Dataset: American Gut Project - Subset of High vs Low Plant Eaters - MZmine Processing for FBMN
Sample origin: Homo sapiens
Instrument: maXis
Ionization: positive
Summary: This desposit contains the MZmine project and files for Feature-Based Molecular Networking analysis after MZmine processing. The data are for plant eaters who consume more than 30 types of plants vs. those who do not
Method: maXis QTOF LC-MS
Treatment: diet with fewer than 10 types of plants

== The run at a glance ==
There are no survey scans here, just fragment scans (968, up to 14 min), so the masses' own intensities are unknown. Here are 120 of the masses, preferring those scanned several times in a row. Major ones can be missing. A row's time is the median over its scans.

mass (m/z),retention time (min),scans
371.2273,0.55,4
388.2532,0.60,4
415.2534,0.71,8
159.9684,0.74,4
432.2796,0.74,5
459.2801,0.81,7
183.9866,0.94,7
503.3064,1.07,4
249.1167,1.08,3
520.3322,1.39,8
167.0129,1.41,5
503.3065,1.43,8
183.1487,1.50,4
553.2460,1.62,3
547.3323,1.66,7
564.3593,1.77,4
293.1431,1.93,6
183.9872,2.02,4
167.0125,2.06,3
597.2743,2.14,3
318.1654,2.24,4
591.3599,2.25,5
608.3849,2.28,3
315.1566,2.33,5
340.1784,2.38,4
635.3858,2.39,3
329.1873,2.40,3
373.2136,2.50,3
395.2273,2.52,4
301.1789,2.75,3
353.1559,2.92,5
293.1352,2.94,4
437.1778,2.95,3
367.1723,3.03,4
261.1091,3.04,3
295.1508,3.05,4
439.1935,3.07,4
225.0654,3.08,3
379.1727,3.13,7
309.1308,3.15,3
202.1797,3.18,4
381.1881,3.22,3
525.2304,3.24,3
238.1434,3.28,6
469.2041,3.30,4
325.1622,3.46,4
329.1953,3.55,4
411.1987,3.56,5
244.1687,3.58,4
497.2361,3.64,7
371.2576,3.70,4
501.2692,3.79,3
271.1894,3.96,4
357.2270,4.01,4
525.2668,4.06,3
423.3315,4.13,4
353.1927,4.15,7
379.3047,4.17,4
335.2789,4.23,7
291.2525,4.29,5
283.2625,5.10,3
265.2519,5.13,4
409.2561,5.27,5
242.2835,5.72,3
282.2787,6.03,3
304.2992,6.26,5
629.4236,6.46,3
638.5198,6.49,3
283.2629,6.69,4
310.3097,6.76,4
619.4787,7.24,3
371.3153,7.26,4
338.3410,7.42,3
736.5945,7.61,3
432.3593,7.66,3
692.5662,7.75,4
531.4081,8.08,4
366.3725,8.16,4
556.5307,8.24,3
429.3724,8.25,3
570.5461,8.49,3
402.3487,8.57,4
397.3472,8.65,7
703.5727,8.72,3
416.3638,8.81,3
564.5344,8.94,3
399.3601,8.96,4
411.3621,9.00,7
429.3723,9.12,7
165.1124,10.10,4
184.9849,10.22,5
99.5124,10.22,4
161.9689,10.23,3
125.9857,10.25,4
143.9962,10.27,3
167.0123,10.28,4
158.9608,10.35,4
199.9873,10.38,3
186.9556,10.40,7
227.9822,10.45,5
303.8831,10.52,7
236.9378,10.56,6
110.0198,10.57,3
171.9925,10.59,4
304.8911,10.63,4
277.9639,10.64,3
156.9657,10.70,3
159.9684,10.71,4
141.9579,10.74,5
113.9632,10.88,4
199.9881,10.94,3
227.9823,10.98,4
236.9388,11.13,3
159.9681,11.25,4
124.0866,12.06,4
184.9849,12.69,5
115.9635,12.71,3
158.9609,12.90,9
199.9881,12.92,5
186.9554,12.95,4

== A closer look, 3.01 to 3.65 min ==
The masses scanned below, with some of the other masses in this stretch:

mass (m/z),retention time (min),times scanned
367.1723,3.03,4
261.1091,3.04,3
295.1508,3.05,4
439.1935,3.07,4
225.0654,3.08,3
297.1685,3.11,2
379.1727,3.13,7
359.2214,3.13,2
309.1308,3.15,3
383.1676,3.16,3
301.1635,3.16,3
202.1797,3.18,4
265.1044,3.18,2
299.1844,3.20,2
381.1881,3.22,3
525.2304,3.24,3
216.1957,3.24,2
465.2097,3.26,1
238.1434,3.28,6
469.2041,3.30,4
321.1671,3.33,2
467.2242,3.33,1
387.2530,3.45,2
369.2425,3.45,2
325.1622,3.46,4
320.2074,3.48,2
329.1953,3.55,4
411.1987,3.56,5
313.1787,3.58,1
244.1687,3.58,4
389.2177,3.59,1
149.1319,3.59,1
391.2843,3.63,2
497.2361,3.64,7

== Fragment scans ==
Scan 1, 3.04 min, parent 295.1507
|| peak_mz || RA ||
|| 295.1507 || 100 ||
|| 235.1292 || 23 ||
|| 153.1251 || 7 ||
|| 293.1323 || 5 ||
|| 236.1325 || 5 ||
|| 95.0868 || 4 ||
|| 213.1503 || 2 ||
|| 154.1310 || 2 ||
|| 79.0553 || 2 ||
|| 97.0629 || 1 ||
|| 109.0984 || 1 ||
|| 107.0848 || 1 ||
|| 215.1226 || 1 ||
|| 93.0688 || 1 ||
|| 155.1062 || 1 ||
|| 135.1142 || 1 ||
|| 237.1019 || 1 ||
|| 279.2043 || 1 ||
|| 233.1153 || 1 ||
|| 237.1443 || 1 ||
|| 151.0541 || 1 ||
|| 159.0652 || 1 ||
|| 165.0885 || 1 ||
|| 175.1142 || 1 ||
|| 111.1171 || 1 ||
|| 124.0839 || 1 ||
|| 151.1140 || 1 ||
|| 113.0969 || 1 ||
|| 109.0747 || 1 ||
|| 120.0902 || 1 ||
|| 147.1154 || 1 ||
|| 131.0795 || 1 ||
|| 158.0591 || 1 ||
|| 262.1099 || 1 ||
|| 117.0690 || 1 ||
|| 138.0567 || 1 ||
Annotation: Likely formula C14H24O5 ([M+Na]+, ion C14H24NaO5+).
Structure candidates for C14H24O5 [M+Na]+, most likely first: CC(=O)OC1CC(C(C)(C)O)C(OC(C)=O)CC1C (0.32) | CC(=O)OCC(C)C1OCC(OC(C)=O)C(C)C1C (0.05) | CCC1(C(C)C)OC(OC(C)=O)C(OC(C)=O)C1C (0.05) | [(3R,4S)-2-acetyloxy-4,5,5-triethyloxolan-3-yl] acetate, CCC1C(OC(C)=O)C(OC(C)=O)OC1(CC)CC (0.04) | none of these (0.54)
Assigned peaks: 295.1507 C14H24NaO5+ (precursor) | 237.1443 C12H22NaO3+ loss of C2H2O2 | 235.1292 C12H20NaO3+ loss of C2H4O2 | 233.1153 C12H18NaO3+ loss of C2H6O2 | 165.0885 C8H14NaO2+ | 159.0652 C7H11O4+ | 155.1062 C9H15O2+ | 153.1251 C8H18NaO+ | 107.0848 C8H11+ | 97.0629 C4H10NaO+ | 93.0688 C7H9+

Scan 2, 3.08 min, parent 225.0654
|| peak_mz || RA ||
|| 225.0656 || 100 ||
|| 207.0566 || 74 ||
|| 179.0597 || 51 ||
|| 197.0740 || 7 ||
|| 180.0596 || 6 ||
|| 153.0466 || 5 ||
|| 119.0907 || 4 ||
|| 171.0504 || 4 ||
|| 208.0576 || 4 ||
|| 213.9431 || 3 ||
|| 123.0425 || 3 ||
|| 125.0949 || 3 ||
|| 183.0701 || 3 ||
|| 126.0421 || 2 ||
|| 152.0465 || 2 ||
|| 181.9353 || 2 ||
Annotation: [M+H]+ of phenazine-1-carboxylic acid (C13H8N2O2); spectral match. O=C(O)c1cccc2nc3ccccc3nc12. Belongs to Organoheterocyclic compounds > Diazanaphthalenes.
Assigned peaks: 225.0656 C13H9N2O2+ (precursor) | 179.0597 C12H7N2+ loss of CH2O2

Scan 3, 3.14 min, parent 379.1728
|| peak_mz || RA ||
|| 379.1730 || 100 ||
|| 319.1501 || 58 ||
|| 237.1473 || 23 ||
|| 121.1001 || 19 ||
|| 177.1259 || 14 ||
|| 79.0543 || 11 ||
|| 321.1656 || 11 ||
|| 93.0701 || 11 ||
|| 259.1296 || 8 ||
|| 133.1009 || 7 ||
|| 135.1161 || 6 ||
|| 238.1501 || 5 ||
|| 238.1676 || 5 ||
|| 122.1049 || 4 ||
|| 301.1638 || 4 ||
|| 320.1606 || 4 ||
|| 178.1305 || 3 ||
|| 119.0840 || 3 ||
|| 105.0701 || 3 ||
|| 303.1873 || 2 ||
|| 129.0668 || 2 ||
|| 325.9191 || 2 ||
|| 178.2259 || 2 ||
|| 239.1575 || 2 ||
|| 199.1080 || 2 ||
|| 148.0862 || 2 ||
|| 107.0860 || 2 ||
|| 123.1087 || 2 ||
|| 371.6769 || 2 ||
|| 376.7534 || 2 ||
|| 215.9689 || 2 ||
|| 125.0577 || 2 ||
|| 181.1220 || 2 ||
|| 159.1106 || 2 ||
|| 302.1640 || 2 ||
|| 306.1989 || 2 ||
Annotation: Likely formula C18H28O7 ([M+Na]+, ion C18H28NaO7+). Likely class: Carboxylic acids and derivatives.
Assigned peaks: 379.1730 C18H28NaO7+ (precursor) | 321.1656 C16H26NaO5+ loss of C2H2O2 | 319.1501 C16H24NaO5+ loss of C2H4O2 | 301.1638 C15H25O6+ loss of C3H3NaO | 259.1296 C14H20NaO3+ | 237.1473 C14H21O3+ | 135.1161 C10H15+ | 133.1009 C10H13+ | 121.1001 C9H13+ | 105.0701 C8H9+ | 93.0701 C7H9+ | 79.0543 C6H7+

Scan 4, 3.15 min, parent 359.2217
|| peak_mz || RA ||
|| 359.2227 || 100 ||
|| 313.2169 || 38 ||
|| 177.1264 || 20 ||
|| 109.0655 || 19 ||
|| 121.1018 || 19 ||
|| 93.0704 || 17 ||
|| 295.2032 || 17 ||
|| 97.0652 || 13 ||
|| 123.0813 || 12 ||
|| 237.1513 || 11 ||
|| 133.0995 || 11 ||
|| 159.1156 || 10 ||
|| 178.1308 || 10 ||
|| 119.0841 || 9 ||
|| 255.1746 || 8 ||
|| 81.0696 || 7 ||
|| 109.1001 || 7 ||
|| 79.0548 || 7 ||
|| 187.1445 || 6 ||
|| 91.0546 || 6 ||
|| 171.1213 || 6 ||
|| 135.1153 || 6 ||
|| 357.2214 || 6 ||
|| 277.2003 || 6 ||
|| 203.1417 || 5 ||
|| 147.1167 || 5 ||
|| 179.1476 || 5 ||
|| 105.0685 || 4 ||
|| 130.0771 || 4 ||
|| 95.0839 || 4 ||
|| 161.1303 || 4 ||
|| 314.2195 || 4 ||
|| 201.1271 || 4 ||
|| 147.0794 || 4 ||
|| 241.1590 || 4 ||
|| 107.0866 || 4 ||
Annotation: The ion is C22H31O4+.
Structure candidates for C22H30O4 [M+H]+, most likely first: CC1CC2C3CCC4=CC(=O)CCC4(C)C3CCC2(C)C1C(=O)C(=O)O (0.15) | CC1CC2C(CCC3(C)C(C(=O)C(=O)O)CCC23)C2(C)CCC(=O)C=C12 (0.08) | CC(=O)OC(=O)C1CCC2C3CCC4=CC(=O)CCC4(C)C3CCC12C (0.07) | CC12CCC(=O)C=C1CCC1C2CCC2(C)C(C=COC(=O)O)CCC12 (0.05) | none of these (0.65)
Assigned peaks: 359.2227 C22H31O4+ (precursor) | 313.2169 C21H29O2+ loss of CH2O2 | 255.1746 C18H23O+ | 241.1590 C17H21O+ | 203.1417 C14H19O+ | 201.1271 C14H17O+ | 177.1264 C12H17O+ | 159.1156 C12H15+ | 147.1167 C11H15+ | 147.0794 C10H11O+ | 130.0771 C10H10+• | 121.1018 C9H13+ | 109.1001 C8H13+ | 109.0655 C7H9O+ | 97.0652 C6H9O+ | 93.0704 C7H9+ | 91.0546 C7H7+ | 81.0696 C6H9+ | 79.0548 C6H7+

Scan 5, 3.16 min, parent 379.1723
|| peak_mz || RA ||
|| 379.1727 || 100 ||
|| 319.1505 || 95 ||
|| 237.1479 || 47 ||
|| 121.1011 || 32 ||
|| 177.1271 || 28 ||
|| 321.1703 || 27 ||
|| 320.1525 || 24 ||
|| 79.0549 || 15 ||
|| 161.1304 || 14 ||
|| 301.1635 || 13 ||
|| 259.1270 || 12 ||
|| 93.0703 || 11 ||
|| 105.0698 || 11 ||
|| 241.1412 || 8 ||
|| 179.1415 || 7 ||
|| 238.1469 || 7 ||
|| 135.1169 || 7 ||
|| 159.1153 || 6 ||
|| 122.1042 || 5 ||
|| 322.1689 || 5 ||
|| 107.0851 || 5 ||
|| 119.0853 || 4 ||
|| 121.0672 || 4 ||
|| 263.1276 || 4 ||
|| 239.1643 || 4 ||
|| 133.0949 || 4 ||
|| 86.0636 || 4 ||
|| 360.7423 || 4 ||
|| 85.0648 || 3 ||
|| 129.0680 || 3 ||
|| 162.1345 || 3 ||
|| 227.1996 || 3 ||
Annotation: Likely formula C18H28O7 ([M+Na]+, ion C18H28NaO7+). Likely class: Carboxylic acids and derivatives.
Assigned peaks: 379.1727 C18H28NaO7+ (precursor) | 321.1703 C18H25O5+ | 319.1505 C16H24NaO5+ loss of C2H4O2 | 301.1635 C15H25O6+ loss of C3H3NaO | 263.1276 C15H19O4+ | 241.1412 C11H22NaO4+ | 239.1643 C14H23O3+ | 237.1479 C14H21O3+ | 177.1271 C12H17O+ | 135.1169 C10H15+ | 121.1011 C9H13+ | 119.0853 C9H11+ | 107.0851 C8H11+ | 105.0698 C8H9+ | 93.0703 C7H9+ | 79.0549 C6H7+

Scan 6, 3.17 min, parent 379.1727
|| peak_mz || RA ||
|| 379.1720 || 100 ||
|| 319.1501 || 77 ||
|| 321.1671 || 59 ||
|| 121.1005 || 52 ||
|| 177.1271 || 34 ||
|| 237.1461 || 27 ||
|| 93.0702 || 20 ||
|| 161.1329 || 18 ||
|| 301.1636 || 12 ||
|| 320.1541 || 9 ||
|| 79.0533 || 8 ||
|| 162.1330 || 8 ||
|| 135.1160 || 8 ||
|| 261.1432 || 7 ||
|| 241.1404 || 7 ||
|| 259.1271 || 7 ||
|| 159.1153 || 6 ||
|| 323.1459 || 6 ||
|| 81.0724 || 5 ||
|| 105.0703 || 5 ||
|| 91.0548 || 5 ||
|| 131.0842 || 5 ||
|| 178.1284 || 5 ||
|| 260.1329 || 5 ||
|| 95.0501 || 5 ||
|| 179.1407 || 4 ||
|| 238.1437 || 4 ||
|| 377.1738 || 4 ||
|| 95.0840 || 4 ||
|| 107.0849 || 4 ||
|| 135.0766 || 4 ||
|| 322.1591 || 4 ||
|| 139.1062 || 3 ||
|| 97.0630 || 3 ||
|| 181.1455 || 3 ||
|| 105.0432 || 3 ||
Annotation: Likely formula C18H28O7 ([M+Na]+, ion C18H28NaO7+). Likely class: Carboxylic acids and derivatives.
Assigned peaks: 379.1720 C18H28NaO7+ (precursor) | 323.1459 C15H24NaO6+ loss of C3H4O | 319.1501 C16H24NaO5+ loss of C2H4O2 | 301.1636 C15H25O6+ loss of C3H3NaO | 241.1404 C11H22NaO4+ | 237.1461 C12H22NaO3+ | 179.1407 C10H20NaO+ | 177.1271 C12H17O+ | 161.1329 C12H17+ | 135.1160 C10H15+ | 131.0842 C10H11+ | 121.1005 C9H13+ | 107.0849 C8H11+ | 105.0703 C8H9+ | 97.0630 C4H10NaO+ | 93.0702 C7H9+ | 91.0548 C7H7+ | 79.0533 C6H7+

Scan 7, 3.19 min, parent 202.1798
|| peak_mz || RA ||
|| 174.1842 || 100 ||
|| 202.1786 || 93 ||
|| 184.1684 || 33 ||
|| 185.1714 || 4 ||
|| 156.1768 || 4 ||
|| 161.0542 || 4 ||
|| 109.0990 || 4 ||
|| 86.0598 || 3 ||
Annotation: Likely formula C11H23NO2 ([M+H]+, ion C11H24NO2+).
Structure candidates for C11H23NO2 [M+H]+, most likely first: CCCCCCCCN(C=O)CCO (in silico) (0.18) | none of these (0.82)
Assigned peaks: 202.1786 C11H24NO2+ (precursor) | 184.1684 C11H22NO+ loss of H2O | 174.1842 C10H24NO+ loss of CO

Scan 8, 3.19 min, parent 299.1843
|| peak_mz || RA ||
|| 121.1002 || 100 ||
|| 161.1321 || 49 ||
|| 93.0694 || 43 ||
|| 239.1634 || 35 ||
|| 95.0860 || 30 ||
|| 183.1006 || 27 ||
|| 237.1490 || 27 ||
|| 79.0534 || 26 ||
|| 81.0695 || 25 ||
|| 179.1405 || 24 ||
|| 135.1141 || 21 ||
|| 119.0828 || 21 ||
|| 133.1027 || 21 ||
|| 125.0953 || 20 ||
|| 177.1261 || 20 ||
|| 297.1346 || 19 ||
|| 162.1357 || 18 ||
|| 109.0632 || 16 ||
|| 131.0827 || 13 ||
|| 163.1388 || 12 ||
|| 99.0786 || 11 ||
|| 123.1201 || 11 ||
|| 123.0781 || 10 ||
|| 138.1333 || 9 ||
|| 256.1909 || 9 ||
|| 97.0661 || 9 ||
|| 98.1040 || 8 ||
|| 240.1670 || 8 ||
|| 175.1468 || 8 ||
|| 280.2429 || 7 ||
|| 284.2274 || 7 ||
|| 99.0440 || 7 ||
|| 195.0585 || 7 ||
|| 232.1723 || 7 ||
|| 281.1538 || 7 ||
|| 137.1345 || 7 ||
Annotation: The ion is C16H27O5+.
Assigned peaks: 239.1634 C14H23O3+ loss of C2H4O2 | 237.1490 C14H21O3+ loss of C2H6O2 | 183.1006 C10H15O3+ | 177.1261 C12H17O+ | 175.1468 C13H19+ | 161.1321 C12H17+ | 125.0953 C8H13O+ | 121.1002 C9H13+ | 99.0440 C5H7O2+ | 95.0860 C7H11+ | 93.0694 C7H9+ | 81.0695 C6H9+ | 79.0534 C6H7+

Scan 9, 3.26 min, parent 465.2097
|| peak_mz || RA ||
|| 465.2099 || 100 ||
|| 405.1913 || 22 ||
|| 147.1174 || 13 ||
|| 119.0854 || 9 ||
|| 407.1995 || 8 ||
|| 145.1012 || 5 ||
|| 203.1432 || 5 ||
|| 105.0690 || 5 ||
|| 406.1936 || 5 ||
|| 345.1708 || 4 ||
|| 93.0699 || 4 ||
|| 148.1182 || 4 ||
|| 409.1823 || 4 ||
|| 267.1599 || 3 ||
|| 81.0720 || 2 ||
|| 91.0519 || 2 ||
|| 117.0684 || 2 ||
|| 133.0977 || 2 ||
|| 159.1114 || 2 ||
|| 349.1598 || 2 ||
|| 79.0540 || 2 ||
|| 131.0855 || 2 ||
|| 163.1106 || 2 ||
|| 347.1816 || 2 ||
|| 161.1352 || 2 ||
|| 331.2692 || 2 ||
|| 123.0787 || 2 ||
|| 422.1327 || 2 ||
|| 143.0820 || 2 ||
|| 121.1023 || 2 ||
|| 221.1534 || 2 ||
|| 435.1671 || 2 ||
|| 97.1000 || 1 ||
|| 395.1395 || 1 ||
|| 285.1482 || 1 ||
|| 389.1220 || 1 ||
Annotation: Likely formula C22H34O9 ([M+Na]+, ion C22H34NaO9+).
Assigned peaks: 465.2099 C22H34NaO9+ (precursor) | 409.1823 C19H30NaO8+ loss of C3H4O | 405.1913 C22H29O7+ | 349.1598 C17H26NaO6+ | 347.1816 C18H28NaO5+ | 221.1534 C14H21O2+ | 203.1432 C14H19O+ | 163.1106 C11H15O+ | 147.1174 C11H15+ | 145.1012 C11H13+ | 131.0855 C10H11+ | 119.0854 C9H11+ | 105.0690 C8H9+ | 97.1000 C7H13+ | 93.0699 C7H9+ | 79.0540 C6H7+

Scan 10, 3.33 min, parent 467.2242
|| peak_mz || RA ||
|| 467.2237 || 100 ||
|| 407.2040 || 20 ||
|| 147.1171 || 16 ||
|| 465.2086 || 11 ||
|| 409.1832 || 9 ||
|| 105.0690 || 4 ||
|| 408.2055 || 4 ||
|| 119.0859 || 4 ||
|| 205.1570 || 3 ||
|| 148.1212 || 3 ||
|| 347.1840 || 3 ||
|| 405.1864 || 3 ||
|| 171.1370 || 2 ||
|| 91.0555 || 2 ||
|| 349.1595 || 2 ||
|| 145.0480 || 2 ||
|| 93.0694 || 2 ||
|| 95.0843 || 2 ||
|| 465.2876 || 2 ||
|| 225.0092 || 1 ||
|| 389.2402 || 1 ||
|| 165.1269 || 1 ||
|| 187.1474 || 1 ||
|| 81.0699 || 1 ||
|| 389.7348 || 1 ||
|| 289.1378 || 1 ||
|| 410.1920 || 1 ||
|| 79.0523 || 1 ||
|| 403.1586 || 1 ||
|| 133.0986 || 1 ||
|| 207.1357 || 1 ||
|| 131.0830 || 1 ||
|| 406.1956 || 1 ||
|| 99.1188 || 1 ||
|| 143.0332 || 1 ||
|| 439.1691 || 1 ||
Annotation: Likely formula C22H36O9 ([M+Na]+, ion C22H36NaO9+).
Assigned peaks: 467.2237 C22H36NaO9+ (precursor) | 407.2040 C20H32NaO7+ loss of C2H4O2 | 405.1864 C20H30NaO7+ loss of C2H6O2 | 349.1595 C17H26NaO6+ | 347.1840 C20H27O5+ | 207.1357 C11H20NaO2+ | 187.1474 C14H19+ | 171.1370 C10H19O2+ | 165.1269 C11H17O+ | 147.1171 C11H15+ | 143.0332 C6H7O4+ | 119.0859 C9H11+ | 105.0690 C8H9+ | 95.0843 C7H11+ | 93.0694 C7H9+ | 81.0699 C6H9+

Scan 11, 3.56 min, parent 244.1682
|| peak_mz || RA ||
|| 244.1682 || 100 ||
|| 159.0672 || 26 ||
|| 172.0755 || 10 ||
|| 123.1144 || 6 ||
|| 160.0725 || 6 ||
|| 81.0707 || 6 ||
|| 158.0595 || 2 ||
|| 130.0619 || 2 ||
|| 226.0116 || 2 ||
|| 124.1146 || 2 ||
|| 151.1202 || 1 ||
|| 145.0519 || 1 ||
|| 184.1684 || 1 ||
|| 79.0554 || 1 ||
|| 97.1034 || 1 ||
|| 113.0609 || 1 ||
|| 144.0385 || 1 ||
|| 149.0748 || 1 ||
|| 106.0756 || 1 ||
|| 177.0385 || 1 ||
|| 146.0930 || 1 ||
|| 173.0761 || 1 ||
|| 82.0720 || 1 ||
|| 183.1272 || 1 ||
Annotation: Formula candidates: C16H22NO+ 0.47.

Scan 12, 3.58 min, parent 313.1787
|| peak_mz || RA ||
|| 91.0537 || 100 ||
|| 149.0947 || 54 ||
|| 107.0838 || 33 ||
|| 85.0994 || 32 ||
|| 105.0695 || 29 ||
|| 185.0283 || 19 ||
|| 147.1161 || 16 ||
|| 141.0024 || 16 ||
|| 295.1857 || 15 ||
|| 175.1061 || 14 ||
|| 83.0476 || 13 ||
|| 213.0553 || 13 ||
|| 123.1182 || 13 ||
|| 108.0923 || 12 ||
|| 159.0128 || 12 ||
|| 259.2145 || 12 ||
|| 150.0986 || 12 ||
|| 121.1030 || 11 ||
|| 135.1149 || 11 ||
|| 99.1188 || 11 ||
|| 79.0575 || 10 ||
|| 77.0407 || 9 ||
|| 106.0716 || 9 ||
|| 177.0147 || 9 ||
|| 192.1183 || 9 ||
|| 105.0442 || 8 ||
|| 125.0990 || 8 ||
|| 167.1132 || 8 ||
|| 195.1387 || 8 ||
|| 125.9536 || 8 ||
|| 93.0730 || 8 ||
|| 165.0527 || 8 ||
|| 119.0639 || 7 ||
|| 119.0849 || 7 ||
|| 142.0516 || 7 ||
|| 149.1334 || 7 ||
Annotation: Fragments with one fitting formula: 147.1161 C11H15+, 119.0849 C9H11+, 105.0695 C8H9+, 105.0442 C6H5N2+, 91.0537 C7H7+. Often a marker: 91.0537 (benzyl or tropylium); isomers are possible.

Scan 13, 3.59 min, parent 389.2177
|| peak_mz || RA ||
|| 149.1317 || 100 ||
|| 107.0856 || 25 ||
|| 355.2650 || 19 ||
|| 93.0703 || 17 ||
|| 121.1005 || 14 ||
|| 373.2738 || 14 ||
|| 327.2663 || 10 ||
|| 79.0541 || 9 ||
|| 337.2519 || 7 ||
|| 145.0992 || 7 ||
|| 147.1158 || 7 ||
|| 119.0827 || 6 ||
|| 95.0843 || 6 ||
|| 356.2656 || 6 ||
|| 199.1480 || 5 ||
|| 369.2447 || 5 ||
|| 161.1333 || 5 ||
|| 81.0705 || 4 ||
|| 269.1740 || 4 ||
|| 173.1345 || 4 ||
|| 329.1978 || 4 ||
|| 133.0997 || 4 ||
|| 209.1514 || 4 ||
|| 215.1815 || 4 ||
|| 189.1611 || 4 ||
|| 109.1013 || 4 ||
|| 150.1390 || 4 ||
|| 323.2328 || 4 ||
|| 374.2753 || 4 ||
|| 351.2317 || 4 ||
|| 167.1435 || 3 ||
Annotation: Likely formula C19H32O8 ([M+H]+, ion C19H33O8+). Likely class: Carboxylic acids and derivatives.
Assigned peaks: 269.1740 C15H25O4+ | 199.1480 C15H19+ | 149.1317 C11H17+ | 147.1158 C11H15+ | 121.1005 C9H13+ | 107.0856 C8H11+ | 95.0843 C7H11+ | 93.0703 C7H9+ | 81.0705 C6H9+ | 79.0541 C6H7+

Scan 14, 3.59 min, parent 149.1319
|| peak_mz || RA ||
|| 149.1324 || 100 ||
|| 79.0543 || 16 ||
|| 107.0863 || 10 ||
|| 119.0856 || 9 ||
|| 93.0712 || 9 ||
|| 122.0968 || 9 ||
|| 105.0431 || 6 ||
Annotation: The ion is C11H17+.

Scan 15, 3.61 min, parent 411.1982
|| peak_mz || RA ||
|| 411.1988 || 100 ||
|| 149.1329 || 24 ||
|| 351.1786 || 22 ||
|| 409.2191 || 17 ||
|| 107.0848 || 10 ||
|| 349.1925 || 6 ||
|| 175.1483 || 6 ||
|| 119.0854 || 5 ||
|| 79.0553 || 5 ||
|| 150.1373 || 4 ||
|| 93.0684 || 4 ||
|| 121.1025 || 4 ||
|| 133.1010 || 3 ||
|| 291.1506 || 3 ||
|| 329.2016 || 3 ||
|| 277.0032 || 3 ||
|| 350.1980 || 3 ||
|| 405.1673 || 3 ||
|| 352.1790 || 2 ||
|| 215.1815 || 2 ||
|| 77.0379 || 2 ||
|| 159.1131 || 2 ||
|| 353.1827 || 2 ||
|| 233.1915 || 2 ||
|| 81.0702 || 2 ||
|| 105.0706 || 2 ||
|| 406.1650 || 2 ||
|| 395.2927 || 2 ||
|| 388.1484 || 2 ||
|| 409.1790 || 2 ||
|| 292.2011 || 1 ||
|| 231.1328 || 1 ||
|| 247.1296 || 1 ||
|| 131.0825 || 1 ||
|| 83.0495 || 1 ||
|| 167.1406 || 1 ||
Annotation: Appears at about the same time as scan 13, and the two masses fit one molecule, C19H32O8, as [M+H]+ there and [M+Na]+ here. That would make the ion C19H32NaO8+.
Assigned peaks: 411.1988 C19H32NaO8+ (precursor) | 247.1296 C13H20NaO3+ | 175.1483 C13H19+ | 167.1406 C9H20NaO+ | 149.1329 C11H17+ | 133.1010 C10H13+ | 119.0854 C9H11+ | 107.0848 C8H11+ | 105.0706 C8H9+ | 83.0495 C5H7O+ | 81.0702 C6H9+ | 77.0379 C6H5+

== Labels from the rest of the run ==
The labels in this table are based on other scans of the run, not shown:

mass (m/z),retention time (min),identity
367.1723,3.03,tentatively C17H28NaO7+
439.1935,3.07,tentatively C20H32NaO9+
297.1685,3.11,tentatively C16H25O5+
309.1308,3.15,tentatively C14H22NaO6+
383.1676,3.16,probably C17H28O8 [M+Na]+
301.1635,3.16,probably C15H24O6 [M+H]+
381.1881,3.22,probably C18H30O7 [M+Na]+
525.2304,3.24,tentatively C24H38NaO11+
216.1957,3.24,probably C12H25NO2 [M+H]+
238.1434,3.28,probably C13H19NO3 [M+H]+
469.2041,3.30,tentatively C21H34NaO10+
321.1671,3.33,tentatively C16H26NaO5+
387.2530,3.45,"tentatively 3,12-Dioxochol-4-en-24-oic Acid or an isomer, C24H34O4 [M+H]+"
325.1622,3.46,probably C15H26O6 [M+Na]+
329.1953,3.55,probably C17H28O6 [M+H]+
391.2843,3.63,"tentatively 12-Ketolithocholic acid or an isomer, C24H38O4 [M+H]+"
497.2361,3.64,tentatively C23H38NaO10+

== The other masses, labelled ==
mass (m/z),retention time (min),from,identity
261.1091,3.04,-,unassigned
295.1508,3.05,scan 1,probably C14H24O5 [M+Na]+
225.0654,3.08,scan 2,"putatively phenazine-1-carboxylic acid, C13H8N2O2 [M+H]+"
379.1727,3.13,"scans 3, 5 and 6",probably C18H28O7 [M+Na]+
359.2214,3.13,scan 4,C22H31O4+
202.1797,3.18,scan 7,probably C11H23NO2 [M+H]+
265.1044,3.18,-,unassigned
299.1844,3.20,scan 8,C16H27O5+
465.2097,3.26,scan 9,probably C22H34O9 [M+Na]+
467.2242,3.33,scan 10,probably C22H36O9 [M+Na]+
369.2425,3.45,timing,"probably [M+H-H2O]+ of the molecule that gives 387.2530 (tentatively 3,12-Dioxochol-4-en-24-oic Acid or an isomer)"
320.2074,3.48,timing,probably [M+NH4]+ of the molecule that gives 325.1622 (C15H26O6)
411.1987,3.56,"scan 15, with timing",probably [M+Na]+ of the molecule that gives 389.2177 (C19H32O8)
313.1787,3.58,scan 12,unassigned
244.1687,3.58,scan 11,unassigned
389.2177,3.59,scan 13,probably C19H32O8 [M+H]+
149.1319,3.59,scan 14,probably C11H17+

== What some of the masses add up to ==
- At 3.45 min, 2 masses probably come from one molecule, tentatively 3,12-Dioxochol-4-en-24-oic Acid or an isomer (C24H34O4): 387.2530 [M+H]+ and 369.2425 [M+H-H2O]+.
- At 3.46 min, 2 masses probably come from one molecule, C15H26O6: 325.1622 [M+Na]+ and 320.2074 [M+NH4]+.
- At 3.59 min, 2 masses probably come from one molecule, C19H32O8: 389.2177 [M+H]+ and 411.1987 [M+Na]+.